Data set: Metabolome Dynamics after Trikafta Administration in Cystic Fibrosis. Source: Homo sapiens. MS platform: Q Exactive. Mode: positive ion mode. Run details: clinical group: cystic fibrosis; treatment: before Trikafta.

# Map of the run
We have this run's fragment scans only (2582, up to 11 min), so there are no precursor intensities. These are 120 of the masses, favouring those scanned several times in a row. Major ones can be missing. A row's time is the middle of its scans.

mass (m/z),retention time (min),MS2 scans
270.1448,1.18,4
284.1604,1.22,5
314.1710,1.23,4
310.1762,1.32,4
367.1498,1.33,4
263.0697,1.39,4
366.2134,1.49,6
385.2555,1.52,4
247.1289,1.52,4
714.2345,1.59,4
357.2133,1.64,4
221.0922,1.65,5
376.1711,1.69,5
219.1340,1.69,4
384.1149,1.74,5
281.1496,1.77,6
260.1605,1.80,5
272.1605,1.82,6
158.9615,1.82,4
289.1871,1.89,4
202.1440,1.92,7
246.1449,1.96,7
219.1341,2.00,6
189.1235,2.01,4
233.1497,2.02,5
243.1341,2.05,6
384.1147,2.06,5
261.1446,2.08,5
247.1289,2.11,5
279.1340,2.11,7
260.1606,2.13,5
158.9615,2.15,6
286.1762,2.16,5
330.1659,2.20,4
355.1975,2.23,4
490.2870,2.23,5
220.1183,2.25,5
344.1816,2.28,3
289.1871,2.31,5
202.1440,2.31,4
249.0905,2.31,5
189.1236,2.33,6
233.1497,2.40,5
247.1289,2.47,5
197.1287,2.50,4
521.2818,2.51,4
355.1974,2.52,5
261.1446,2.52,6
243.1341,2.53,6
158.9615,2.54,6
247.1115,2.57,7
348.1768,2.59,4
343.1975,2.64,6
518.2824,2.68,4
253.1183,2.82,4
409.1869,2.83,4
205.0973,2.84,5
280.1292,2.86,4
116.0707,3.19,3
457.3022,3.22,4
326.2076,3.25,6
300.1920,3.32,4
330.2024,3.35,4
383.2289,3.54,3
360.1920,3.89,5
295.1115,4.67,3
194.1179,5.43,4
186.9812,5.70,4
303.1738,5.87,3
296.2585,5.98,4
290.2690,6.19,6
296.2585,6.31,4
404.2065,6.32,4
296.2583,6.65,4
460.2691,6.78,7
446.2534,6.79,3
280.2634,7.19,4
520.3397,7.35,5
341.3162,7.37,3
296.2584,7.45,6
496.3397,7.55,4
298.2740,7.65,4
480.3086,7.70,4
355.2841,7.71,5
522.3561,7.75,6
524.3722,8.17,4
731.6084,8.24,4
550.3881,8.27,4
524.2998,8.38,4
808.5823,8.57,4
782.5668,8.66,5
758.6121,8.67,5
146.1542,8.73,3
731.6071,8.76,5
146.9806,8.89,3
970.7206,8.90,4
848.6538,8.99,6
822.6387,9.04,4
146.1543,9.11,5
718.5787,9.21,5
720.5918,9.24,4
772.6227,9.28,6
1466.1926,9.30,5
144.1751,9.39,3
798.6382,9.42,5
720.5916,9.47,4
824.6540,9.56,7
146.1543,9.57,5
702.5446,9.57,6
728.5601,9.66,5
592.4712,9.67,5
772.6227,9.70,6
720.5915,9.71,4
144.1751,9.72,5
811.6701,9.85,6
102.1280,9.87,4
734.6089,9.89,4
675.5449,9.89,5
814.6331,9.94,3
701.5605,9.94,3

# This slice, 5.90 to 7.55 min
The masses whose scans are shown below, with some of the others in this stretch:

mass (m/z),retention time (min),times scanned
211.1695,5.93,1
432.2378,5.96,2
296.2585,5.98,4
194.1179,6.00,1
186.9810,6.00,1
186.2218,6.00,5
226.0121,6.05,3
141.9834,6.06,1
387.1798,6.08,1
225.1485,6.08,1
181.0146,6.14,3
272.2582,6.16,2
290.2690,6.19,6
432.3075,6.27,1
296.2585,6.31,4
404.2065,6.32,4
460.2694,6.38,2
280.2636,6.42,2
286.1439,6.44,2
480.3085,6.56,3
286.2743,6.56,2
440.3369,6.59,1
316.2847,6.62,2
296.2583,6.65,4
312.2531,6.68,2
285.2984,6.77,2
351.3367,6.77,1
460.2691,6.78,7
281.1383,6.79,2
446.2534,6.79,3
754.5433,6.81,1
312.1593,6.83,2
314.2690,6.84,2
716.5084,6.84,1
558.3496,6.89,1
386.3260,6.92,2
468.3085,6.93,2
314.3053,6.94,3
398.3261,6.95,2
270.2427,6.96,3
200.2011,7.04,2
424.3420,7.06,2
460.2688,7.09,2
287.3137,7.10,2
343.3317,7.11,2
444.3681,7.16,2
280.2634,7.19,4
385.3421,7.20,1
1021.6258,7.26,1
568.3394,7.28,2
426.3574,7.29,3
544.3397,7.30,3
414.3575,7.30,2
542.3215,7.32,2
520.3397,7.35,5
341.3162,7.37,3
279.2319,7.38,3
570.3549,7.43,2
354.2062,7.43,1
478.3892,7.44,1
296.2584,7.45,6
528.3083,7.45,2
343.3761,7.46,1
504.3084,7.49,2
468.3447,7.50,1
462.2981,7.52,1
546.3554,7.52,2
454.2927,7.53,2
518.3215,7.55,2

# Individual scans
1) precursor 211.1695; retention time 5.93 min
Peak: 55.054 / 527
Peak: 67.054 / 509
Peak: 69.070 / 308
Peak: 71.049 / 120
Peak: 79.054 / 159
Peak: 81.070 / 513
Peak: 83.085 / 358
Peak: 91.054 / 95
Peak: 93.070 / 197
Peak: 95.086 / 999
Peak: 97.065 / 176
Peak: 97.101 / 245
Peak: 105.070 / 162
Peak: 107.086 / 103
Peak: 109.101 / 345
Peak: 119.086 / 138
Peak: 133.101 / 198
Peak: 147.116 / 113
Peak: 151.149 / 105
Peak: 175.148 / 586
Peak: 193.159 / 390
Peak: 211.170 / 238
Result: Likely the lipid FA 13:1;O (C13H24O3, [M+H-H2O]+). Confidence 0.74.
Peak assignments:
- 211.170 = C13H23O2+ (precursor)
- 193.159 = C13H21O+ (loss of H2O)
- 175.148 = C13H19+ (loss of 2 H2O)
- 151.149 = C11H19+ (loss of C2H4O2)
- 147.116 = C11H15+
- 133.101 = C10H13+
- 109.101 = C8H13+
- 107.086 = C8H11+
- 105.070 = C8H9+
- 97.101 = C7H13+
- 97.065 = C6H9O+
- 95.086 = C7H11+
- 93.070 = C7H9+
- 91.054 = C7H7+
- 83.085 = C6H11+
- 81.070 = C6H9+
- 79.054 = C6H7+
- 71.049 = C4H7O+
- 69.070 = C5H9+
- 67.054 = C5H7+
- 55.054 = C4H7+

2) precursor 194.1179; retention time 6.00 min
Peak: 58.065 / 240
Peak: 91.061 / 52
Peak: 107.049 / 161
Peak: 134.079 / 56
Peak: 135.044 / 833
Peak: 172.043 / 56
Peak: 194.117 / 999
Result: Tentatively (4-carboxyphenyl)methyl-trimethylazanium, C[N+](C)(C)Cc1ccc(C(=O)O)cc1 (C11H16NO2, [M]+). Confidence 0.57.
Peak assignments:
- 194.117 = C11H16NO2+ (precursor)
- 135.044 = C8H7O2+ (loss of C3H9N)
- 107.049 = C7H7O+ (loss of C4H9NO)
- 58.065 = C3H8N+
Ranked candidates for C11H16NO2 [M]+:
- (4-carboxyphenyl)methyl-trimethylazanium, C[N+](C)(C)Cc1ccc(C(=O)O)cc1 0.57
- (3-carboxyphenyl)methyl-trimethylazanium, C[N+](C)(C)Cc1cccc(C(=O)O)c1 0.06
- something else 0.37

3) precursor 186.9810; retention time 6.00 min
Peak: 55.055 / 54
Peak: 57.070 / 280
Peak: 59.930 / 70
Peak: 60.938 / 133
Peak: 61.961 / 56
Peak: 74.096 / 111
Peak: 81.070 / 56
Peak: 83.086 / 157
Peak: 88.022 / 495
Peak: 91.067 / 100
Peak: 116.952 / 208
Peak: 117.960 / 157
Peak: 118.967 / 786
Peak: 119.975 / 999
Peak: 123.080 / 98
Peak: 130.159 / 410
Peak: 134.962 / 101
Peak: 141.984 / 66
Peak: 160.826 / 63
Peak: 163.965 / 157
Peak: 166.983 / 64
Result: Likely inorganic or metal-containing ion. Confidence 0.80.

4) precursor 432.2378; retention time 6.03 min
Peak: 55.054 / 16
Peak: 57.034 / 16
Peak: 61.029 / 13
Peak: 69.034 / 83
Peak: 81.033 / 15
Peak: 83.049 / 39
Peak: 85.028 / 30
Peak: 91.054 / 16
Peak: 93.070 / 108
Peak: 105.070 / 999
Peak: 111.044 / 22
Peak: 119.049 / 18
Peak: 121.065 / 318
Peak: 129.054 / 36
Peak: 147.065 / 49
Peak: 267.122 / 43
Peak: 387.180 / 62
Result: Best ion formula, uncertain: C24H34NO6+. Confidence 0.85.
Peak assignments:
- 387.180 = C22H27O6+ (loss of C2H7N)
- 267.122 = C14H19O5+
- 147.065 = C6H11O4+
- 121.065 = C8H9O+
- 105.070 = C8H9+
- 93.070 = C7H9+
- 69.034 = C4H5O+

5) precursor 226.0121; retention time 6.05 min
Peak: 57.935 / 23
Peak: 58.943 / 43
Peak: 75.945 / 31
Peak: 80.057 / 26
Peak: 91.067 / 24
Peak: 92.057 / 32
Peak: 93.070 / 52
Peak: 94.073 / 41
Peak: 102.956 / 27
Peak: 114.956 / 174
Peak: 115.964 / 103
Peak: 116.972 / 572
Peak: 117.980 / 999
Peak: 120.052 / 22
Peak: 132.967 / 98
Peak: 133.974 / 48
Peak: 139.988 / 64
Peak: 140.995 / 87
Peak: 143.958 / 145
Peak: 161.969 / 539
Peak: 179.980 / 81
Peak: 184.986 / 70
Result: Likely inorganic or metal-containing ion. Confidence 0.80.

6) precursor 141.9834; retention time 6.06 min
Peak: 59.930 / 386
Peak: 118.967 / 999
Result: Likely inorganic or metal-containing ion. This scan alone may not settle the call. Confidence 0.78.

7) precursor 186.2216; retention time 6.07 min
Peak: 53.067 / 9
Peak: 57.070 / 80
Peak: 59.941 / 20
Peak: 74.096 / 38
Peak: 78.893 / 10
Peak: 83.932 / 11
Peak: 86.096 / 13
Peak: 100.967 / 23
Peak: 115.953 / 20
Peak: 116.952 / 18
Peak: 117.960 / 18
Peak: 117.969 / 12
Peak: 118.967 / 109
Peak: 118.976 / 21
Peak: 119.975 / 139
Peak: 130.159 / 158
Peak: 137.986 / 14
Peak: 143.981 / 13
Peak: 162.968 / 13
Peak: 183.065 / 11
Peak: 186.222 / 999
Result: The ion is C12H28N+.

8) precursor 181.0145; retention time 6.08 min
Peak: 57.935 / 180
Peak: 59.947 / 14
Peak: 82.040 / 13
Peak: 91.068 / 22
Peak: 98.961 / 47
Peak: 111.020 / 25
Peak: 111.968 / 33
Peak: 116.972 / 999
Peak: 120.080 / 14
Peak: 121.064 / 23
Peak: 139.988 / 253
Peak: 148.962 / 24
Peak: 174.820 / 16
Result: Likely inorganic or metal-containing ion. Confidence 0.80.

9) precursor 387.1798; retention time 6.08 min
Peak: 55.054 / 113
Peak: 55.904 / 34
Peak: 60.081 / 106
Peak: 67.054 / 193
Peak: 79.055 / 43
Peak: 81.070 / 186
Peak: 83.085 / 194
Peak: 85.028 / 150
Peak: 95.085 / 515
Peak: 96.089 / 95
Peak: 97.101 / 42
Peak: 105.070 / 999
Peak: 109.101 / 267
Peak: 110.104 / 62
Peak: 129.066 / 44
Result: Best ion formula, uncertain: C22H27O6+. This scan alone may not settle the call. Confidence 0.78.
Peak assignments:
- 109.101 = C8H13+
- 105.070 = C8H9+
- 97.101 = C7H13+
- 95.085 = C7H11+
- 85.028 = C4H5O2+
- 83.085 = C6H11+
- 81.070 = C6H9+
- 79.055 = C6H7+
- 67.054 = C5H7+
- 55.054 = C4H7+

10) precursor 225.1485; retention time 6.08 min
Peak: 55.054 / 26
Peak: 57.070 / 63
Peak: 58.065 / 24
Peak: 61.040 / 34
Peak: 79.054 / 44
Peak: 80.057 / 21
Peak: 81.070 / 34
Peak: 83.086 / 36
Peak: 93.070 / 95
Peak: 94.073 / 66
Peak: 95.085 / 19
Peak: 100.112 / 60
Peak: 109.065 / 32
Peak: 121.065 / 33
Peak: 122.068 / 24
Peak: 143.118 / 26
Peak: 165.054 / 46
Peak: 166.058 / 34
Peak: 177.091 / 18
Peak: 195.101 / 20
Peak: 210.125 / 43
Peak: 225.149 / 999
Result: C13H21O3+; most likely C13H20O3 as [M+H]+. No structure assigned. Confidence 0.82.
Peak assignments:
- 225.149 = C13H21O3+ (precursor)
- 210.125 = C12H18O3+•
- 195.101 = C11H15O3+ (loss of C2H6)
- 177.091 = C11H13O2+
- 121.065 = C8H9O+
- 109.065 = C7H9O+
- 95.085 = C7H11+
- 93.070 = C7H9+
- 83.086 = C6H11+
- 81.070 = C6H9+
- 79.054 = C6H7+
- 57.070 = C4H9+
- 55.054 = C4H7+

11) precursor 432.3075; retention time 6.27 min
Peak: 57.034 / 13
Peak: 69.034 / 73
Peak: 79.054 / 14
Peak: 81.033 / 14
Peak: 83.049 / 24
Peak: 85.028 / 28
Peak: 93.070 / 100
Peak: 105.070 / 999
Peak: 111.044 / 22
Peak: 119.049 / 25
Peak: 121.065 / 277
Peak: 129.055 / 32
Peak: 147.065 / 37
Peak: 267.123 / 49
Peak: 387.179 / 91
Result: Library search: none. No formula scored well. Small ions: 121.065 C8H9O+, 105.070 C8H9+, 93.070 C7H9+, 69.034 C4H5O+.

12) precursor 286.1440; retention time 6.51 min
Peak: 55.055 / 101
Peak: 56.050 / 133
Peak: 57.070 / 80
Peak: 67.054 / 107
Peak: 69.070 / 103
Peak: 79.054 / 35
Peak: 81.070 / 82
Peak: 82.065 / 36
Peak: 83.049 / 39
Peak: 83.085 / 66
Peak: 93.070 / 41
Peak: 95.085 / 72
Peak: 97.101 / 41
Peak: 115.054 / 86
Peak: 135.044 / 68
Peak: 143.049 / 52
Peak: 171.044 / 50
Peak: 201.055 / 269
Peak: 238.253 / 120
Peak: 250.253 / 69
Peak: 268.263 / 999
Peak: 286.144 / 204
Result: The ion is C17H20NO3+. Some main peaks are unassigned, so the spectrum may be mixed.

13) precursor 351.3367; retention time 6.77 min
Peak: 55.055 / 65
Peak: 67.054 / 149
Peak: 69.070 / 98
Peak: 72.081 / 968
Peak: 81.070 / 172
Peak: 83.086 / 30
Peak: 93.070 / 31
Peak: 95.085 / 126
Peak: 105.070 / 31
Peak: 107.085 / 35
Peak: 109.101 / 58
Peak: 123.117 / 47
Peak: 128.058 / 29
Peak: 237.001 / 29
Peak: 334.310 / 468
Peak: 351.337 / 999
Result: A weak lead: FA 18:2 amide of putrescine, C22H42N2O, [M+H]+. Confidence 0.65.
Peak assignments:
- 351.337 = C22H43N2O+ (precursor)
- 334.310 = C22H40NO+ (loss of NH3)
- 123.117 = C9H15+
- 109.101 = C8H13+
- 95.085 = C7H11+
- 81.070 = C6H9+
- 72.081 = C4H10N+
- 69.070 = C5H9+
- 67.054 = C5H7+
- 55.055 = C4H7+

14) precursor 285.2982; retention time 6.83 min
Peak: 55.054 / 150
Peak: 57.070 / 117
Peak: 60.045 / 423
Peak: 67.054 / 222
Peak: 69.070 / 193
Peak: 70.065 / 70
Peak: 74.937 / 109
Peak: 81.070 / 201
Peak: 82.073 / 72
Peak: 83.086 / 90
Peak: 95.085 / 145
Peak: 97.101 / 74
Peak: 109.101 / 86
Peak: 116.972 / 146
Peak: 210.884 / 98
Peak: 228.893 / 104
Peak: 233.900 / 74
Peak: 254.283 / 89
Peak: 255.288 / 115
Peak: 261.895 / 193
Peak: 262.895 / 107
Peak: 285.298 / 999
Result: A weak lead: SPB 18:1;O, C18H37NO, [M+H]+. The selected precursor is its M+1 isotope peak. Confidence 0.55.

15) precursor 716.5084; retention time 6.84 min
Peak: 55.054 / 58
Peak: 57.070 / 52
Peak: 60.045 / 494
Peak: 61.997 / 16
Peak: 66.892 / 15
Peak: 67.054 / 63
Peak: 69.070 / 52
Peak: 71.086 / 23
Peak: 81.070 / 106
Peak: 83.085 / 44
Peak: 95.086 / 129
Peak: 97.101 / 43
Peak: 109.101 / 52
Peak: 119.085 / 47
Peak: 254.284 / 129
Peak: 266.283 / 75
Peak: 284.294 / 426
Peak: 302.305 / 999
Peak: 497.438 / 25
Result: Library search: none. Ranked ion formulas (unconfirmed): C42H70NO8+, score 0.71. Top candidate: [M+H]+ of C42H69NO8. Assuming C42H70NO8+: fragment formulas: 302.305 C18H40NO2+, 284.294 C18H38NO+, 266.283 C18H36N+, 254.284 C17H36N+, 119.085 C9H11+, 109.101 C8H13+, 97.101 C7H13+, 95.086 C7H11+, 83.085 C6H11+, 81.070 C6H9+, 69.070 C5H9+, 67.054 C5H7+, 60.045 C2H6NO+, 57.070 C4H9+, 55.054 C4H7+.

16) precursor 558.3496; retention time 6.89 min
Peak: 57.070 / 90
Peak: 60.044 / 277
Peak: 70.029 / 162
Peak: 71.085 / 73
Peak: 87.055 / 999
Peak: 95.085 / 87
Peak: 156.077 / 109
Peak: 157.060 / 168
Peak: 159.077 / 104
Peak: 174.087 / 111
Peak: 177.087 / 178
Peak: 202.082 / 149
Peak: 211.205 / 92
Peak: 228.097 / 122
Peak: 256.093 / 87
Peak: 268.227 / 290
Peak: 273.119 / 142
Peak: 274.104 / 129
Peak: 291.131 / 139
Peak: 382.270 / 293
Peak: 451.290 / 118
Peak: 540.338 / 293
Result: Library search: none. Ranked ion formulas (unconfirmed): C26H48N5O8+, score 0.22. Neutral losses: H2O to 540.338. Small ions: 174.087 C6H12N3O3+, 159.077 C6H11N2O3+, 157.060 C6H9N2O3+, 95.085 C7H11+, 87.055 C3H7N2O+, 71.085 C5H11+, 70.029 C3H4NO+, 60.044 C2H6NO+, 57.070 C4H9+.

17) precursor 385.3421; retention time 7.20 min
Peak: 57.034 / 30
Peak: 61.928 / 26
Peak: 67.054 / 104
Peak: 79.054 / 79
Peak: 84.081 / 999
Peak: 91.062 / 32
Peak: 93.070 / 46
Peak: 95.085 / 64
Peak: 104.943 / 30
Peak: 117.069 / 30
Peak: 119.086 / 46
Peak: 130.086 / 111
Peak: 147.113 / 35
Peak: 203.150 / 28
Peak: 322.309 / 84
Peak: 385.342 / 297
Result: C22H45N2O3+; most likely C22H44N2O3 as [M+H]+. No structure assigned. Confidence 0.95. Likely class: Carboxylic acids and derivatives.
Peak assignments:
- 385.342 = C22H45N2O3+ (precursor)
- 322.309 = C21H40NO+ (loss of CH5NO2)
- 130.086 = C6H12NO2+
- 119.086 = C9H11+
- 95.085 = C7H11+
- 93.070 = C7H9+
- 84.081 = C5H10N+
- 79.054 = C6H7+
- 67.054 = C5H7+
Ranked candidates for C22H44N2O3 [M+H]+:
- 2-amino-6-(hexadecanoylamino)hexanoic acid, CCCCCCCCCCCCCCCC(=O)NCCCCC(N)C(=O)O 0.18
- Lys-C16:0, CCCCCCCCCCCCCCCC(=O)NC(CCCCN)C(=O)O 0.12
- something else 0.70

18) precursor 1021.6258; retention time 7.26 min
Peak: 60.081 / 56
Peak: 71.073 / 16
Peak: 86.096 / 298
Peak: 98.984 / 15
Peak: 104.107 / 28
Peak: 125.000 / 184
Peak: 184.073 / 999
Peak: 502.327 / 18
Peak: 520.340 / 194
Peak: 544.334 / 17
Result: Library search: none. No formula scored well. Small ions: 86.096 C5H12N+, 60.081 C3H10N+.

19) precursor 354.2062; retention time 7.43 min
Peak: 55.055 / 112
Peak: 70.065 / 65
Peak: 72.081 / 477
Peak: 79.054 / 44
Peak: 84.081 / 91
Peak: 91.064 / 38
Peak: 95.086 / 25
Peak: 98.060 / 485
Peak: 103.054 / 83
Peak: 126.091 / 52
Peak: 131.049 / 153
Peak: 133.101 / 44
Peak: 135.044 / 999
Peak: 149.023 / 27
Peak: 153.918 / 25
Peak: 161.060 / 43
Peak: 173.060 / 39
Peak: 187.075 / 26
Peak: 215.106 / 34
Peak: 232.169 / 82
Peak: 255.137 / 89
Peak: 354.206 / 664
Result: The ion is C22H28NO3+. Confidence 1.00. Likely class: Benzodioxoles.
Peak assignments:
- 354.206 = C22H28NO3+ (precursor)
- 255.137 = C17H19O2+ (loss of C5H9NO)
- 232.169 = C15H22NO+
- 161.060 = C10H9O2+
- 135.044 = C8H7O2+
- 133.101 = C10H13+
- 131.049 = C9H7O+
- 126.091 = C7H12NO+
- 103.054 = C8H7+
- 98.060 = C5H8NO+
- 84.081 = C5H10N+
- 79.054 = C6H7+
- 72.081 = C4H10N+
- 70.065 = C4H8N+
- 55.055 = C4H7+

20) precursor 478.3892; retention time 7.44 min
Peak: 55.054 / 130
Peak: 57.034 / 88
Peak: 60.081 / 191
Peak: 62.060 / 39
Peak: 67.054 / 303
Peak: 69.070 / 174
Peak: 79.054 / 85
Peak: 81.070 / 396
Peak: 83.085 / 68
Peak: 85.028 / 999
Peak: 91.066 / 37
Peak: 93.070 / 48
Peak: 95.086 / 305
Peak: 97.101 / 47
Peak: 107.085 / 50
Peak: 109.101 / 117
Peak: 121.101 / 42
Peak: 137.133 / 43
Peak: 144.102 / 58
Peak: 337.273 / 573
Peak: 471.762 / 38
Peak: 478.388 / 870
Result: The ion is C29H52NO4+. Confidence 1.00.
Peak assignments:
- 478.388 = C29H52NO4+ (precursor)
- 337.273 = C21H37O3+
- 144.102 = C7H14NO2+
- 137.133 = C10H17+
- 121.101 = C9H13+
- 109.101 = C8H13+
- 107.085 = C8H11+
- 97.101 = C7H13+
- 95.086 = C7H11+
- 93.070 = C7H9+
- 85.028 = C4H5O2+
- 83.085 = C6H11+
- 81.070 = C6H9+
- 79.054 = C6H7+
- 69.070 = C5H9+
- 67.054 = C5H7+
- 60.081 = C3H10N+
- 57.034 = C3H5O+
- 55.054 = C4H7+

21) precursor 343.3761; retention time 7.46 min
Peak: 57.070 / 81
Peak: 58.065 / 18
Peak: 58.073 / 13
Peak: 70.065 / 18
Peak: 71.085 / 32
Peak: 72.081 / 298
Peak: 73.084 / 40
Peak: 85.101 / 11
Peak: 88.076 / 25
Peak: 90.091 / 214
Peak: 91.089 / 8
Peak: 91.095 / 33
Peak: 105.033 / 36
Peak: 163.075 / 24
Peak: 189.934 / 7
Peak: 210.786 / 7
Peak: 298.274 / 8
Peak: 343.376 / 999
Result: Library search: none. No formula scored well. Small ions: 90.091 C4H12NO+, 88.076 C4H10NO+, 72.081 C4H10N+, 71.085 C5H11+, 70.065 C4H8N+, 58.065 C3H8N+, 57.070 C4H9+.

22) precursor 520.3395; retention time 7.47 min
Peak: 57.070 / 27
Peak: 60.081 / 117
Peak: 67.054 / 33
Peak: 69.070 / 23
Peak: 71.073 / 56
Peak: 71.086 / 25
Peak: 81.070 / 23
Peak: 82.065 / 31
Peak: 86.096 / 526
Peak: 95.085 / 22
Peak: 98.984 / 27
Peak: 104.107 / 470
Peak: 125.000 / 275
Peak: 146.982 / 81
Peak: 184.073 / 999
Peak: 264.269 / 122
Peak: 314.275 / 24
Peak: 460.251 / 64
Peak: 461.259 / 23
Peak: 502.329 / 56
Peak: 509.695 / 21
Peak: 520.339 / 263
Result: C26H51NO7P+; most likely C26H50NO7P as [M+H]+. No structure assigned. Confidence 0.96. Likely class: Glycerophospholipids.
Peak assignments:
- 520.339 = C26H51NO7P+ (precursor)
- 502.329 = C26H49NO6P+ (loss of H2O)
- 264.269 = C18H34N+
- 184.073 = C5H15NO4P+
- 125.000 = C2H6O4P+
- 104.107 = C5H14NO+
- 86.096 = C5H12N+
- 60.081 = C3H10N+

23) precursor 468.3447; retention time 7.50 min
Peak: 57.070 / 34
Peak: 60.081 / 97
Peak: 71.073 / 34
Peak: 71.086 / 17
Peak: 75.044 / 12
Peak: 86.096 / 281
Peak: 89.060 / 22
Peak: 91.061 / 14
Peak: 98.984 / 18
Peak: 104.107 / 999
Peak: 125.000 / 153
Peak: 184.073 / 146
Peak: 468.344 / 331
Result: The ion is C23H51NO6P+. Possibly formed in the source. Confidence 1.00.
Peak assignments:
- 468.344 = C23H51NO6P+ (precursor)
- 184.073 = C5H15NO4P+
- 125.000 = C2H6O4P+
- 104.107 = C5H14NO+
- 86.096 = C5H12N+
- 60.081 = C3H10N+

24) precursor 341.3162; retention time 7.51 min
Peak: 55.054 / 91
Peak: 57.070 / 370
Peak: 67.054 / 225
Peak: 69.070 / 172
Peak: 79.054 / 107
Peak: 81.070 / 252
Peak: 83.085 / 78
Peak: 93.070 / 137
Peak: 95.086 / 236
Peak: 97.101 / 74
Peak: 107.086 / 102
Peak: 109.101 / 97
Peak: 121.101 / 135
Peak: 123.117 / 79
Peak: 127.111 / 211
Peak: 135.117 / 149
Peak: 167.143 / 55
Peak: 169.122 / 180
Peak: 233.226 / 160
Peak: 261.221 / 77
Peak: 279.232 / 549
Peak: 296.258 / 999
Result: Best ion formula, uncertain: C20H41N2O2+. Confidence 0.69.
Peak assignments:
- 296.258 = C18H34NO2+ (loss of C2H7N)
- 233.226 = C17H29+
- 169.122 = C10H17O2+
- 167.143 = C11H19O+
- 135.117 = C10H15+
- 127.111 = C8H15O+
- 123.117 = C9H15+
- 121.101 = C9H13+
- 109.101 = C8H13+
- 107.086 = C8H11+
- 97.101 = C7H13+
- 95.086 = C7H11+
- 93.070 = C7H9+
- 83.085 = C6H11+
- 81.070 = C6H9+
- 79.054 = C6H7+
- 69.070 = C5H9+
- 67.054 = C5H7+
- 57.070 = C4H9+
- 55.054 = C4H7+

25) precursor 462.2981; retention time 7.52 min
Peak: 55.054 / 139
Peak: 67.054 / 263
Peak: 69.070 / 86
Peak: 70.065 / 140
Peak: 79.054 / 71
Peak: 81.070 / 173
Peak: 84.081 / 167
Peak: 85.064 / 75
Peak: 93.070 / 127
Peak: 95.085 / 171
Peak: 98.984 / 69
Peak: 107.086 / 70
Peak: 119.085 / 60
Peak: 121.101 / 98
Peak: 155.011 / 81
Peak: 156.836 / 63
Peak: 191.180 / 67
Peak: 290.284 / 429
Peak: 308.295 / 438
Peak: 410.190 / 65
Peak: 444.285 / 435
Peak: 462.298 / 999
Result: Likely the lipid LPE O-18:3 (C23H44NO6P, [M+H]+). Confidence 0.81.
Peak assignments:
- 462.298 = C23H45NO6P+ (precursor)
- 308.295 = C20H38NO+
- 290.284 = C20H36N+
- 191.180 = C14H23+
- 155.011 = C3H8O5P+
- 121.101 = C9H13+
- 119.085 = C9H11+
- 107.086 = C8H11+
- 98.984 = H4O4P+
- 95.085 = C7H11+
- 93.070 = C7H9+
- 85.064 = C5H9O+
- 84.081 = C5H10N+
- 81.070 = C6H9+
- 79.054 = C6H7+
- 70.065 = C4H8N+
- 69.070 = C5H9+
- 67.054 = C5H7+
- 55.054 = C4H7+

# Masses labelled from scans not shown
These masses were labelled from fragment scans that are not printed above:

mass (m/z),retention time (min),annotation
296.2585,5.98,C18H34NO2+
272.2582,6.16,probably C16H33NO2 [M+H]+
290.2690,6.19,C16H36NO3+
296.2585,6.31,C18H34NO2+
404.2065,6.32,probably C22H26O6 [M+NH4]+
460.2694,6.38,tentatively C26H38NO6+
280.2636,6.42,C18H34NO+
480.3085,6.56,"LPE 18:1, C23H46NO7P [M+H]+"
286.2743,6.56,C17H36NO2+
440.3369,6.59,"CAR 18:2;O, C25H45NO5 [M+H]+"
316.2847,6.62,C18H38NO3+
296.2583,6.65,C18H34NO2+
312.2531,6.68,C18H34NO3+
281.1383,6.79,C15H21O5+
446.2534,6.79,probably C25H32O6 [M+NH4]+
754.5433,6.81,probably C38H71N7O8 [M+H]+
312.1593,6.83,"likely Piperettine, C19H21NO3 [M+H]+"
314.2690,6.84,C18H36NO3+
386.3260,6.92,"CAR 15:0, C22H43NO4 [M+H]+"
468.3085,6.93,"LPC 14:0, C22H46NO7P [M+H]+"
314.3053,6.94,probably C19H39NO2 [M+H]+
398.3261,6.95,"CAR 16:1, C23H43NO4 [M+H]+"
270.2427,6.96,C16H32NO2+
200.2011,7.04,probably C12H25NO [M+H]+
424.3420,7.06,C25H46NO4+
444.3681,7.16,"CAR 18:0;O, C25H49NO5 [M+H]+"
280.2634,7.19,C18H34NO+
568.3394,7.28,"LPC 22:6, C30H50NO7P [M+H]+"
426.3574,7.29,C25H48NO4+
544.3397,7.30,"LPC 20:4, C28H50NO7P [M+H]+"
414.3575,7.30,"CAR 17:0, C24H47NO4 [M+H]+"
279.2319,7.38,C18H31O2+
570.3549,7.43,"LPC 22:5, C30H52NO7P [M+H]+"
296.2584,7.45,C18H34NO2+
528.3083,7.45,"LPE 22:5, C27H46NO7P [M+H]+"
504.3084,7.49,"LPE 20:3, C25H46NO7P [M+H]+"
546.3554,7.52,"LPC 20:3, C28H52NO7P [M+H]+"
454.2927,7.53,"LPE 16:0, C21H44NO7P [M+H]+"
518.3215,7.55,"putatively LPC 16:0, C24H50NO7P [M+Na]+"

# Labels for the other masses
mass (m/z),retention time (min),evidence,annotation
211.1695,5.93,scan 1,"likely FA 13:1;O, C13H24O3 [M+H-H2O]+"
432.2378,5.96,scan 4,tentatively C24H34NO6+
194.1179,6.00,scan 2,"tentatively (4-carboxyphenyl)methyl-trimethylazanium, C11H16NO2 [M]+, usually a lab contaminant"
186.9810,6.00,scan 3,probably an inorganic or metal-containing ion
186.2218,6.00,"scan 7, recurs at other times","probably C12H28N+ (perhaps background, or a peak's tail)"
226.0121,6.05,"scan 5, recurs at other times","probably an inorganic or metal-containing ion (perhaps background, or a peak's tail)"
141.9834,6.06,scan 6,probably an inorganic or metal-containing ion
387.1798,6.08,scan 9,tentatively C22H27O6+
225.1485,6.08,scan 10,probably C13H20O3 [M+H]+
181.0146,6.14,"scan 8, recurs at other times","probably an inorganic or metal-containing ion (perhaps background, or a peak's tail)"
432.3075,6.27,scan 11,unassigned
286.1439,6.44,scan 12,probably C17H20NO3+ (the spectrum may be mixed)
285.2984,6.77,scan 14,perhaps an isotope peak of C18H38NO+
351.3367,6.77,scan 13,"tentatively FA 18:2 amide of putrescine, C22H42N2O [M+H]+"
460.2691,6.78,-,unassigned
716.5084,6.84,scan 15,unassigned
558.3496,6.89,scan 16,unassigned
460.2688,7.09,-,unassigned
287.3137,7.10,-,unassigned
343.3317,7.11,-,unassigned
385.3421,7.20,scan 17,probably C22H44N2O3 [M+H]+
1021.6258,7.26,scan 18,unassigned
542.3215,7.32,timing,probably [M+Na]+ of the molecule that gives 520.3397 (C26H50NO7P)
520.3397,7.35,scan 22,probably C26H50NO7P [M+H]+
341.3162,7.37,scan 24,tentatively C20H41N2O2+
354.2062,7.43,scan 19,C22H28NO3+
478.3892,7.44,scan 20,C29H52NO4+
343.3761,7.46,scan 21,unassigned
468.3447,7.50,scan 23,C23H51NO6P+
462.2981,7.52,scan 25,"likely LPE O-18:3, C23H44NO6P [M+H]+"

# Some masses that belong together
- At 7.35 min, 2 masses probably come from one molecule, C26H50NO7P: 520.3397 [M+H]+ and 542.3215 [M+Na]+.